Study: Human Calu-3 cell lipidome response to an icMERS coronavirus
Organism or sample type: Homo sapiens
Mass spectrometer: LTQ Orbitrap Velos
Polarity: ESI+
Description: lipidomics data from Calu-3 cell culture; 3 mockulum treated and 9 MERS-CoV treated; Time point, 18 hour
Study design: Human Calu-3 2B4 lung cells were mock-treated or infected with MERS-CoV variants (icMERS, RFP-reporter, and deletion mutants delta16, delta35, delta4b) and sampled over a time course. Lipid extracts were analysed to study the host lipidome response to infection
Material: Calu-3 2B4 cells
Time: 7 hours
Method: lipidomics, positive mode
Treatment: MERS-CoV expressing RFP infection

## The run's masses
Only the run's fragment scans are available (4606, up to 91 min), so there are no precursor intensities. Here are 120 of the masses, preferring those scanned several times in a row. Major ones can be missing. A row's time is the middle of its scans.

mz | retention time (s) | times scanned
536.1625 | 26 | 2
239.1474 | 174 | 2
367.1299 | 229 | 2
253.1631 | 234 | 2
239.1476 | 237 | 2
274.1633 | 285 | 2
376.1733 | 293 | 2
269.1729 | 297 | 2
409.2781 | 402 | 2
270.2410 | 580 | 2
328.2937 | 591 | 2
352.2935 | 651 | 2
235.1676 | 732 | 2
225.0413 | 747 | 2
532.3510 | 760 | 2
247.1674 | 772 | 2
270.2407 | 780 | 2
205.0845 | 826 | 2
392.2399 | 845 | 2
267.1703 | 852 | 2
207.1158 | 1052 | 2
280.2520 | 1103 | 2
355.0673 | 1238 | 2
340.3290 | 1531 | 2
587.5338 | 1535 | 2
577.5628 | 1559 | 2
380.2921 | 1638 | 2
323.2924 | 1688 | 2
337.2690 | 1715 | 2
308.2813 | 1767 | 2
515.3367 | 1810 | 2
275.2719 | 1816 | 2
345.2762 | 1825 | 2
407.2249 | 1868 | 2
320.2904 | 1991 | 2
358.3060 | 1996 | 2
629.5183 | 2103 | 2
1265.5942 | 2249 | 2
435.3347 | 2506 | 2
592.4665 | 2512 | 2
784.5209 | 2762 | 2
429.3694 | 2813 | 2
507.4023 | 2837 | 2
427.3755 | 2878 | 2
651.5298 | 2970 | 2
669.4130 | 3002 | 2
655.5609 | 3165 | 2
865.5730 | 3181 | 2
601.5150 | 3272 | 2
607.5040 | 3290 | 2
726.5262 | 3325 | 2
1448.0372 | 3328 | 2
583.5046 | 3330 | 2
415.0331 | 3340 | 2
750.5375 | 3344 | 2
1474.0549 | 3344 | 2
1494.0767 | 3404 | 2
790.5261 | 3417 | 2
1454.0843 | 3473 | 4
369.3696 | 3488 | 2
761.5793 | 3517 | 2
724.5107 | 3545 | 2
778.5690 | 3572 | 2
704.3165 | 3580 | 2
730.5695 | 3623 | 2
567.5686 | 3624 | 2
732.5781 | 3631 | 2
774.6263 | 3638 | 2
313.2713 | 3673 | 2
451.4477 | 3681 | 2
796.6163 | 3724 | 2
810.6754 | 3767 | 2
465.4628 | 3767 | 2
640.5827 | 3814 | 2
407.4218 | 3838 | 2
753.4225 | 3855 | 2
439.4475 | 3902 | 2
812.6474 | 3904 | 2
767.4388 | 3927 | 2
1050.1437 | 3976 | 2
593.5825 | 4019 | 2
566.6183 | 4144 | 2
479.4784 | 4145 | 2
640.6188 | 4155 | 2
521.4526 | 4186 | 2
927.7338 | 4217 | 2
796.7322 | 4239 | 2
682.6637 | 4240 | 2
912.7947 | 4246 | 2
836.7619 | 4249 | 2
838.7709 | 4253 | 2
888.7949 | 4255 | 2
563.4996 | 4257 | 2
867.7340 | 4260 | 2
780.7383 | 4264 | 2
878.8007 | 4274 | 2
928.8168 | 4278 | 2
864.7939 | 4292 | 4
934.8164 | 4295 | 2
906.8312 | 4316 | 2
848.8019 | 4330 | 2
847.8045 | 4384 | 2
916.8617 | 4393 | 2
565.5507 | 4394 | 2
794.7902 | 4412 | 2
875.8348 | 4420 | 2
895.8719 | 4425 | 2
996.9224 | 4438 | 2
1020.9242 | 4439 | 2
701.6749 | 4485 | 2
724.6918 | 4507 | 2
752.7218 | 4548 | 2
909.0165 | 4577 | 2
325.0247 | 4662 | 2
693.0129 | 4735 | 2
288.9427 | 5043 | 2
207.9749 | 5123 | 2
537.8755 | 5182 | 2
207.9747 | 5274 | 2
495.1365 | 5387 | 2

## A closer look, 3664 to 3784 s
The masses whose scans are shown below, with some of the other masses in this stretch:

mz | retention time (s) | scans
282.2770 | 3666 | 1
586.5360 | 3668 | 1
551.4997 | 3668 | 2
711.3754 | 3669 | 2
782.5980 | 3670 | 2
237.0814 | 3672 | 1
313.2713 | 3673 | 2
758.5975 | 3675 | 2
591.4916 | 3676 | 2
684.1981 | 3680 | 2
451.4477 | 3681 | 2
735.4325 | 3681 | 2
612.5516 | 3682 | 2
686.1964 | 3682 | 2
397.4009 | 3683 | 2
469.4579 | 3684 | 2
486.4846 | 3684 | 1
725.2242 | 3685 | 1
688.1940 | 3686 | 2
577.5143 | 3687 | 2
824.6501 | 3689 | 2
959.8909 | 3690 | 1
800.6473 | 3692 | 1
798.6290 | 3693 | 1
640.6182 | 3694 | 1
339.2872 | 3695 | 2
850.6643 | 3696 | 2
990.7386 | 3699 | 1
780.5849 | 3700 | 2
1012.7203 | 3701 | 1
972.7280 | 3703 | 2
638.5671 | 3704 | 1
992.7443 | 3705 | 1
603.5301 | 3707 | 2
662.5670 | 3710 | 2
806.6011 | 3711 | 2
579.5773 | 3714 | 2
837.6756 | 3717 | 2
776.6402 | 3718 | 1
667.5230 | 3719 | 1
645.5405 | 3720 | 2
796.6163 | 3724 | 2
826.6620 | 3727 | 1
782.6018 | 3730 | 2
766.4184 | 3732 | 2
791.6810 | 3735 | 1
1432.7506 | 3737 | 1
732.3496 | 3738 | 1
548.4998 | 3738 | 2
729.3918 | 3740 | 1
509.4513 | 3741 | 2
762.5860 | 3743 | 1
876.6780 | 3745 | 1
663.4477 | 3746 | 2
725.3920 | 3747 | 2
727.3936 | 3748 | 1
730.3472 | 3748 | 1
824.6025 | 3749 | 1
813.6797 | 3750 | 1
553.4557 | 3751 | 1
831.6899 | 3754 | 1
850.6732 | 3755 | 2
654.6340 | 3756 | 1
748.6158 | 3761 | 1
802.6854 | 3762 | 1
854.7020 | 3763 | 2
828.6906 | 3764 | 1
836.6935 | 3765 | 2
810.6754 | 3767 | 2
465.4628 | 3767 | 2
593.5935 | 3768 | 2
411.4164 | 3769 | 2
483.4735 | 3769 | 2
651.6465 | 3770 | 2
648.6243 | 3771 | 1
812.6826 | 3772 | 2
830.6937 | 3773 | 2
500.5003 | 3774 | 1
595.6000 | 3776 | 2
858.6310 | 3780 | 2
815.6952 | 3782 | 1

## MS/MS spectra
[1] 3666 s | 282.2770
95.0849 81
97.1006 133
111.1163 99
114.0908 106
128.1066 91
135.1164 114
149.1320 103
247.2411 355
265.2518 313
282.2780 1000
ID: A weak lead: FA 18:1 amide, C18H35NO, [M+H]+. Estimated probability 0.61.
Peaks: 282.2780: precursor; 265.2518: C18H33O+; 247.2411: C18H31+; 149.1320: C11H17+; 135.1164: C10H15+; 128.1066: C7H14NO+; 114.0908: C6H12NO+; 111.1163: C8H15+; 97.1006: C7H13+; 95.0849: C7H11+

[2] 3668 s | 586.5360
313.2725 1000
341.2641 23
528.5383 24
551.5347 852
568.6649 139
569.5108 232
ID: Tentative composition C35H72NO5+.
Peaks: 569.5108: C35H69O5+; 313.2725: C19H37O3+

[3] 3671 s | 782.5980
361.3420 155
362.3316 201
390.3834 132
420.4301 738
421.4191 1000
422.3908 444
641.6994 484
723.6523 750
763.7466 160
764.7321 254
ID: Tentative composition C45H85NO7P+. A better scan would help confirm this. Much of the strong signal is not assigned to this ion.

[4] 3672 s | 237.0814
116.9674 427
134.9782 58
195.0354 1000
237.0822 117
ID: Likely inorganic or metal-containing ion. Estimated probability 0.93.

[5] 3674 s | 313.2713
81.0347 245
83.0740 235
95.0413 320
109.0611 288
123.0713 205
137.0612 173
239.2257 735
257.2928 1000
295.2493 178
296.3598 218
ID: Ion formula C19H37O3+; adduct and structure open. A better scan would help confirm this. Much of the strong signal is not assigned to this ion.

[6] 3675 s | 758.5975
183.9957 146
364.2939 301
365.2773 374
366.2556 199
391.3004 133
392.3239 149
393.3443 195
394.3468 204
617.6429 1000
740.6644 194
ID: Tentative composition C43H85NO7P+. A better scan would help confirm this.

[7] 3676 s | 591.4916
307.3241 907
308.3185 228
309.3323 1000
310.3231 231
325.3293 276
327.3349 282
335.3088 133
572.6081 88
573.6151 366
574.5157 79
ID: Ion formula C35H68NaO5+; adduct and structure open. A better scan would help confirm this.

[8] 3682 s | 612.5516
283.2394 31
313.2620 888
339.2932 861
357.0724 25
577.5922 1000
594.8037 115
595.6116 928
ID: Tentative composition C37H74NO5+. A better scan would help confirm this. Much of the strong signal is not assigned to this ion.

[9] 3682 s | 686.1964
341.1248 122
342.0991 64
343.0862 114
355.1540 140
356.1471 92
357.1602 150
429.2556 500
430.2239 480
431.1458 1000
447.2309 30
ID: Likely siloxane background ion. A better scan would help confirm this. Estimated probability 0.93.

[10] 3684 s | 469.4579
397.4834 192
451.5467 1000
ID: Tentative composition C30H61O3+. A better scan would help confirm this. Much of the strong signal is not assigned to this ion.

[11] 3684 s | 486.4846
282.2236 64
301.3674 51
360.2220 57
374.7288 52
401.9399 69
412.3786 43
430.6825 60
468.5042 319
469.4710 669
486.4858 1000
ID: Tentative composition C30H64NO3+. A better scan would help confirm this.

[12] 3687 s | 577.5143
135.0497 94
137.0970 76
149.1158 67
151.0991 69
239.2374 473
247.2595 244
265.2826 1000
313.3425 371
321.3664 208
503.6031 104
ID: Ion formula C37H69O4+; adduct and structure open. A better scan would help confirm this.

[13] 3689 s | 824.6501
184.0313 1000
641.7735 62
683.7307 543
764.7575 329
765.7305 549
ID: Ion formula C48H91NO7P+; adduct and structure open. A better scan would help confirm this.

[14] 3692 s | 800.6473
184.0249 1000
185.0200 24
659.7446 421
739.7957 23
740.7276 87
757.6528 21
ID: Tentative composition C46H91NO7P+. A better scan would help confirm this.

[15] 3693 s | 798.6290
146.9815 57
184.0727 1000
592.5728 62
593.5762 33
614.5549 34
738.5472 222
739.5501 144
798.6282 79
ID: A weak lead: PC O-38:3, C46H88NO7P, [M+H]+. A better scan would help confirm this. Estimated probability 0.62.
Peaks: 798.6282: precursor; 184.0727: C5H15NO4P+

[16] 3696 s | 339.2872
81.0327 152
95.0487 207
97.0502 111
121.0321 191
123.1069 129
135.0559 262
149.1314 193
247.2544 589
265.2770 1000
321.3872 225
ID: Ion formula C21H39O3+; adduct and structure open. A better scan would help confirm this. Much of the strong signal is not assigned to this ion.

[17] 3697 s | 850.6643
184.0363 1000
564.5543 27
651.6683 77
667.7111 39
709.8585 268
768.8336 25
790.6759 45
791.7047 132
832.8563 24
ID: A weak lead: PC 42:3, C50H94NO8P, [M+H-H2O]+. A better scan would help confirm this. Estimated probability 0.58.
Peaks: 184.0363: C4H11NO5P+

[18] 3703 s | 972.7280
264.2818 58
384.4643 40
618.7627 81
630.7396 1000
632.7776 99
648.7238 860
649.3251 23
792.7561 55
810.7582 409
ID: Tentative composition C54H102NO13+.

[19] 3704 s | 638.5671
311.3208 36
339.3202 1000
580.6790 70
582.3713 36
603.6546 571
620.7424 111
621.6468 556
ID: Ion formula C39H76NO5+; adduct and structure open. A better scan would help confirm this. Much of the strong signal is not assigned to this ion.

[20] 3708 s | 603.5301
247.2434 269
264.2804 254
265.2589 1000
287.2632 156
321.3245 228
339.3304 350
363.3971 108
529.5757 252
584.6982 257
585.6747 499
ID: Tentative composition C39H71O4+.

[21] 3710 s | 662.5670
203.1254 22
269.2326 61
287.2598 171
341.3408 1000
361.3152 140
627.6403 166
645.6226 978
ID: Tentative composition C41H76NO5+. A better scan would help confirm this.

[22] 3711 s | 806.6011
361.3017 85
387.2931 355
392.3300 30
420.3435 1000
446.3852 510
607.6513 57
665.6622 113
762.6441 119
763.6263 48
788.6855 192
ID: Tentative composition C47H85NO7P+.

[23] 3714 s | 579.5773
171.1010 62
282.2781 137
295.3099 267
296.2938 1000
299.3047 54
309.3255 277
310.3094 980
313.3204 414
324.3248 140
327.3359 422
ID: [M+H]+ of C37H74N2O2; probably N-[2-(heptadecanoylamino)ethyl]octadecanamide, CCCCCCCCCCCCCCCCCC(=O)NCCNC(=O)CCCCCCCCCCCCCCCC or a near isomer. Estimated probability 0.74. Class: Fatty Acyls.
Peaks: 327.3359: C20H43N2O+; 324.3248: C21H42NO+; 313.3204: C19H41N2O+; 310.3094: C20H40NO+; 309.3255: C20H41N2+; 299.3047: C18H39N2O+; 296.2938: C19H38NO+; 295.3099: C19H39N2+; 282.2781: C18H36NO+

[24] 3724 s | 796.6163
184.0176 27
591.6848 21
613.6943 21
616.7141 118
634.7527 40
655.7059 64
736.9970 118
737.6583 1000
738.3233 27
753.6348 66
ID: Tentative composition C44H88NNaO7P+. A better scan would help confirm this. Much of the strong signal is not assigned to this ion.

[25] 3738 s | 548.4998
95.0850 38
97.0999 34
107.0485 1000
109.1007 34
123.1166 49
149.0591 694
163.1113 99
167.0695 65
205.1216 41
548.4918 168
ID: [M+NH4]+ of C35H62O3; probably Irganox 1076, CCCCCCCCCCCCCCCCCCOC(=O)CCc1cc(C(C)(C)C)c(O)c(C(C)(C)C)c1 or a near isomer. Estimated probability 0.80. Class: Fatty Acyls.
Peaks: 205.1216: C13H17O2+; 167.0695: C9H11O3+; 163.1113: C11H15O+; 149.0591: C9H9O2+; 123.1166: C9H15+; 107.0485: C7H7O+

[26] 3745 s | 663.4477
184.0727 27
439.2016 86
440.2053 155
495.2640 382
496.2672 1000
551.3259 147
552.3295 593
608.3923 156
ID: [M+H]+ of C42H63O4P, probably Tris(2,4-di-tert-butylphenyl)phosphate, CC(C)(C)c1ccc(OP(=O)(Oc2ccc(C(C)(C)C)cc2C(C)(C)C)Oc2ccc(C(C)(C)C)cc2C(C)(C)C)c(C(C)(C)C)c1. Much of the strong signal is not assigned to this ion.

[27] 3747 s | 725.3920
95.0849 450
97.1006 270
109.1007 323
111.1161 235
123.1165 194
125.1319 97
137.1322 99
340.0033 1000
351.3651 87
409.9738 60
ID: By mass alone: 137.1322 C10H17+, 125.1319 C9H17+, 123.1165 C9H15+, 111.1161 C8H15+, 109.1007 C8H13+, 97.1006 C7H13+, 95.0849 C7H11+. Formula: undetermined. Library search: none.

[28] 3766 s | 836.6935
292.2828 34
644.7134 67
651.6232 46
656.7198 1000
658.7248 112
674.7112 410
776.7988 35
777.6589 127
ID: Ion formula C50H94NO8+; adduct and structure open. Estimated probability 0.90. Class: Sphingolipids. A better scan would help confirm this.
Peaks: 777.6589: C48H89O7+

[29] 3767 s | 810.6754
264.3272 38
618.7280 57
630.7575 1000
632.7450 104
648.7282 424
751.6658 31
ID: Ion formula C48H92NO8+; adduct and structure open. A better scan would help confirm this. Much of the strong signal is not assigned to this ion.

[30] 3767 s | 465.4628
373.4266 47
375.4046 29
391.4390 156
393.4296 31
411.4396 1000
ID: Tentative composition C31H61O2+. This ion alone may not settle the call. Much of the strong signal is not assigned to this ion.

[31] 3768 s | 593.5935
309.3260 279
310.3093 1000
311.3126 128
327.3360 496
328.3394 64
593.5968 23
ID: [M+H]+ of C38H76N2O2; probably CCCCCCCCCCCCCCCCCC(=O)NCCNC(=O)CCCCCCCCCCCCCCCCC or a near isomer. Estimated probability 0.75. Class: Fatty Acyls.
Peaks: 593.5968: precursor; 327.3360: C20H43N2O+; 310.3093: C20H40NO+; 309.3260: C20H41N2+

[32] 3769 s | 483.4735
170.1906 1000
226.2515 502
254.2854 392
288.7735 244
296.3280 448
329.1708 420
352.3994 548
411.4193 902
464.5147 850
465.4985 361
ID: Ion formula C31H63O3+; adduct and structure open. A better scan would help confirm this.

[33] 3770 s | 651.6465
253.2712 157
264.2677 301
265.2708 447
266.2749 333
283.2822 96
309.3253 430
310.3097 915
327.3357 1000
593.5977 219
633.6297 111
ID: Likely inorganic or metal-containing ion. A better scan would help confirm this. Estimated probability 0.78.

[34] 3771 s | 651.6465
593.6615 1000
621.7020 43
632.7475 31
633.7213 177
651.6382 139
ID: Likely inorganic or metal-containing ion. Estimated probability 0.65.

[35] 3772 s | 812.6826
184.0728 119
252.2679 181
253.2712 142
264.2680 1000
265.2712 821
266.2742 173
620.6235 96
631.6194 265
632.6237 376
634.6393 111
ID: A weak lead: PC O-40:1, C48H96NO7P, [M+H-H2O]+. This ion alone may not settle the call. Estimated probability 0.51.
Peaks: 264.2680: C18H34N+; 252.2679: C17H34N+; 184.0728: C5H15NO4P+

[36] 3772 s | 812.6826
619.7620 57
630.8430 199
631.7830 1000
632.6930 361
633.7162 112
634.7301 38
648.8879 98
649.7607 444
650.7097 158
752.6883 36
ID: Tentative composition C48H95NO6P+. This ion alone may not settle the call. Much of the strong signal is not assigned to this ion.

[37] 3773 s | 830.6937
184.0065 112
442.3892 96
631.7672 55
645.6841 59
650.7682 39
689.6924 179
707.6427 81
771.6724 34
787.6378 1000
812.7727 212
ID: Ion formula C48H97NO7P+; adduct and structure open. A better scan would help confirm this.

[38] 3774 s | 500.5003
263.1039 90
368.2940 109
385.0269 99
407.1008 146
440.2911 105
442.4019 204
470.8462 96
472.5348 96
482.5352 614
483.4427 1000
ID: Tentative composition C31H66NO3+. A better scan would help confirm this.

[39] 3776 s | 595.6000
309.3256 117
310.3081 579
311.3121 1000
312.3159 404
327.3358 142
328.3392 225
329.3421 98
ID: Tentative composition C38H77N2O2+. The selected precursor is its M+2 isotope peak.

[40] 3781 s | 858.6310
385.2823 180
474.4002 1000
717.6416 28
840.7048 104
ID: Ion formula C51H89NO7P+; adduct and structure open. A better scan would help confirm this.

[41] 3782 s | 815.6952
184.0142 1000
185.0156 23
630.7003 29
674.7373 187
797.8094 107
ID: Tentative composition C47H96N2O6P+.

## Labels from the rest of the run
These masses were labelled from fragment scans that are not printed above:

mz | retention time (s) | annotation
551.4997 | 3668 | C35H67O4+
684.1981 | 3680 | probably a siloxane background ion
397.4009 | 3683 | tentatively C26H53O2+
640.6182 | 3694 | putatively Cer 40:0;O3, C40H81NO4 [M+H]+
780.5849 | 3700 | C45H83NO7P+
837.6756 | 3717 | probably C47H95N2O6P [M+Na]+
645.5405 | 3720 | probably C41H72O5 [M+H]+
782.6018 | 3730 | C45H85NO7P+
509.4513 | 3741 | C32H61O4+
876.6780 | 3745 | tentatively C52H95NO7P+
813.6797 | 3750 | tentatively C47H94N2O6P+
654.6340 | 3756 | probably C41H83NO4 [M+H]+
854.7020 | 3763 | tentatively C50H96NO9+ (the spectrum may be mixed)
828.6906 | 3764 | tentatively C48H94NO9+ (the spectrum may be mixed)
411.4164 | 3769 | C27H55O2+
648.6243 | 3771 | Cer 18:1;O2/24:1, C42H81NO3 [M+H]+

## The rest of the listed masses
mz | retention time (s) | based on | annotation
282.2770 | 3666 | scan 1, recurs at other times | tentatively FA 18:1 amide, C18H35NO [M+H]+, usually a lab contaminant (perhaps background, or a peak's tail)
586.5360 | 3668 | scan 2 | tentatively C35H72NO5+
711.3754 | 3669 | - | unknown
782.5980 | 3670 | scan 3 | tentatively C45H85NO7P+ (the spectrum may be mixed)
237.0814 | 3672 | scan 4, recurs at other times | probably an inorganic or metal-containing ion (perhaps background, or a peak's tail)
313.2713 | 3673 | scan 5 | probably C19H37O3+ (the spectrum may be mixed)
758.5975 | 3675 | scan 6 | tentatively C43H85NO7P+
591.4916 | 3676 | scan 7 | probably C35H68NaO5+
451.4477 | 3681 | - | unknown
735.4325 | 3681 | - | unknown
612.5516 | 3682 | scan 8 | tentatively C37H74NO5+ (the spectrum may be mixed)
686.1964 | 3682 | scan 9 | probably a siloxane background ion
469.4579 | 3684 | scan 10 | tentatively C30H61O3+ (the spectrum may be mixed)
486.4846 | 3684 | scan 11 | tentatively C30H64NO3+
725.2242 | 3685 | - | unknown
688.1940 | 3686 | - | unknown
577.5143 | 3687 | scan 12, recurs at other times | probably C37H69O4+ (perhaps background, or a peak's tail)
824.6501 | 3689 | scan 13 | probably C48H91NO7P+
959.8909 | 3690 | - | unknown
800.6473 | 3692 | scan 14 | tentatively C46H91NO7P+
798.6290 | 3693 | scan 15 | tentatively PC O-38:3, C46H88NO7P [M+H]+
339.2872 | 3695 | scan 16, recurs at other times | probably C21H39O3+ (the spectrum may be mixed) (perhaps background, or a peak's tail)
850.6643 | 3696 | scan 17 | tentatively PC 42:3, C50H94NO8P [M+H-H2O]+
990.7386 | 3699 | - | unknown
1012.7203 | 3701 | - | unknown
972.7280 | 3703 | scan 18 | tentatively C54H102NO13+
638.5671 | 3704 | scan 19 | probably C39H76NO5+ (the spectrum may be mixed)
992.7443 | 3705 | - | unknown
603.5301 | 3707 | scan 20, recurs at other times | tentatively C39H71O4+ (perhaps background, or a peak's tail)
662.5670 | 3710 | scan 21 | tentatively C41H76NO5+
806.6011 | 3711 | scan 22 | tentatively C47H85NO7P+
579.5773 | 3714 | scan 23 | likely N-[2-(heptadecanoylamino)ethyl]octadecanamide or an isomer, C37H74N2O2 [M+H]+, usually a lab contaminant
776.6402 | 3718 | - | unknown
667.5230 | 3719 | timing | probably [M+Na]+ of the molecule that gives 645.5405 (C41H72O5)
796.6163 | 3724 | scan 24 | tentatively C44H88NNaO7P+ (the spectrum may be mixed)
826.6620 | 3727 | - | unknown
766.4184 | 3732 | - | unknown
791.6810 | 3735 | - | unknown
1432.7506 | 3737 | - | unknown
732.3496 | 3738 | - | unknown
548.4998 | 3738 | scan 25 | likely Irganox 1076 or an isomer, C35H62O3 [M+NH4]+, usually a lab contaminant
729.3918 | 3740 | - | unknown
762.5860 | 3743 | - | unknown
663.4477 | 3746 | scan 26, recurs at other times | likely Tris(2,4-di-tert-butylphenyl)phosphate, C42H63O4P [M+H]+ (the spectrum may be mixed), usually a lab contaminant (perhaps background, or a peak's tail)
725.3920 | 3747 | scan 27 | unknown
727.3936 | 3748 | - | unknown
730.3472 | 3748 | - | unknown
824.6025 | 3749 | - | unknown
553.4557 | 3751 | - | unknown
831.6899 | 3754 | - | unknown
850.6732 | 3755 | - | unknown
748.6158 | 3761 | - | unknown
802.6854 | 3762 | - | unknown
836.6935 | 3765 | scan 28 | probably C50H94NO8+
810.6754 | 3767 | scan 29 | probably C48H92NO8+ (the spectrum may be mixed)
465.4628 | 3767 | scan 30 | tentatively C31H61O2+ (the spectrum may be mixed)
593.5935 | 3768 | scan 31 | likely CCCCCCCCCCCCCCCCCC(=O)NCCNC(=O)CCCCCCCCCCCCCCCCC or an isomer, C38H76N2O2 [M+H]+, usually a lab contaminant
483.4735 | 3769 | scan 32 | probably C31H63O3+
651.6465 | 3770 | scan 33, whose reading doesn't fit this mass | unknown
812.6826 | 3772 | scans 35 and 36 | tentatively PC O-40:1, C48H96NO7P [M+H-H2O]+
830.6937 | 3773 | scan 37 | probably C48H97NO7P+
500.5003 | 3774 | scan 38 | tentatively C31H66NO3+
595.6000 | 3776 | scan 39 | perhaps an isotope peak of C38H77N2O2+
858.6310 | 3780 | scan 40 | probably C51H89NO7P+
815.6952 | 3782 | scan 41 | tentatively C47H96N2O6P+

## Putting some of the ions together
- At 3720 s, 2 masses probably come from one molecule, C41H72O5: 645.5405 [M+H]+ and 667.5230 [M+Na]+.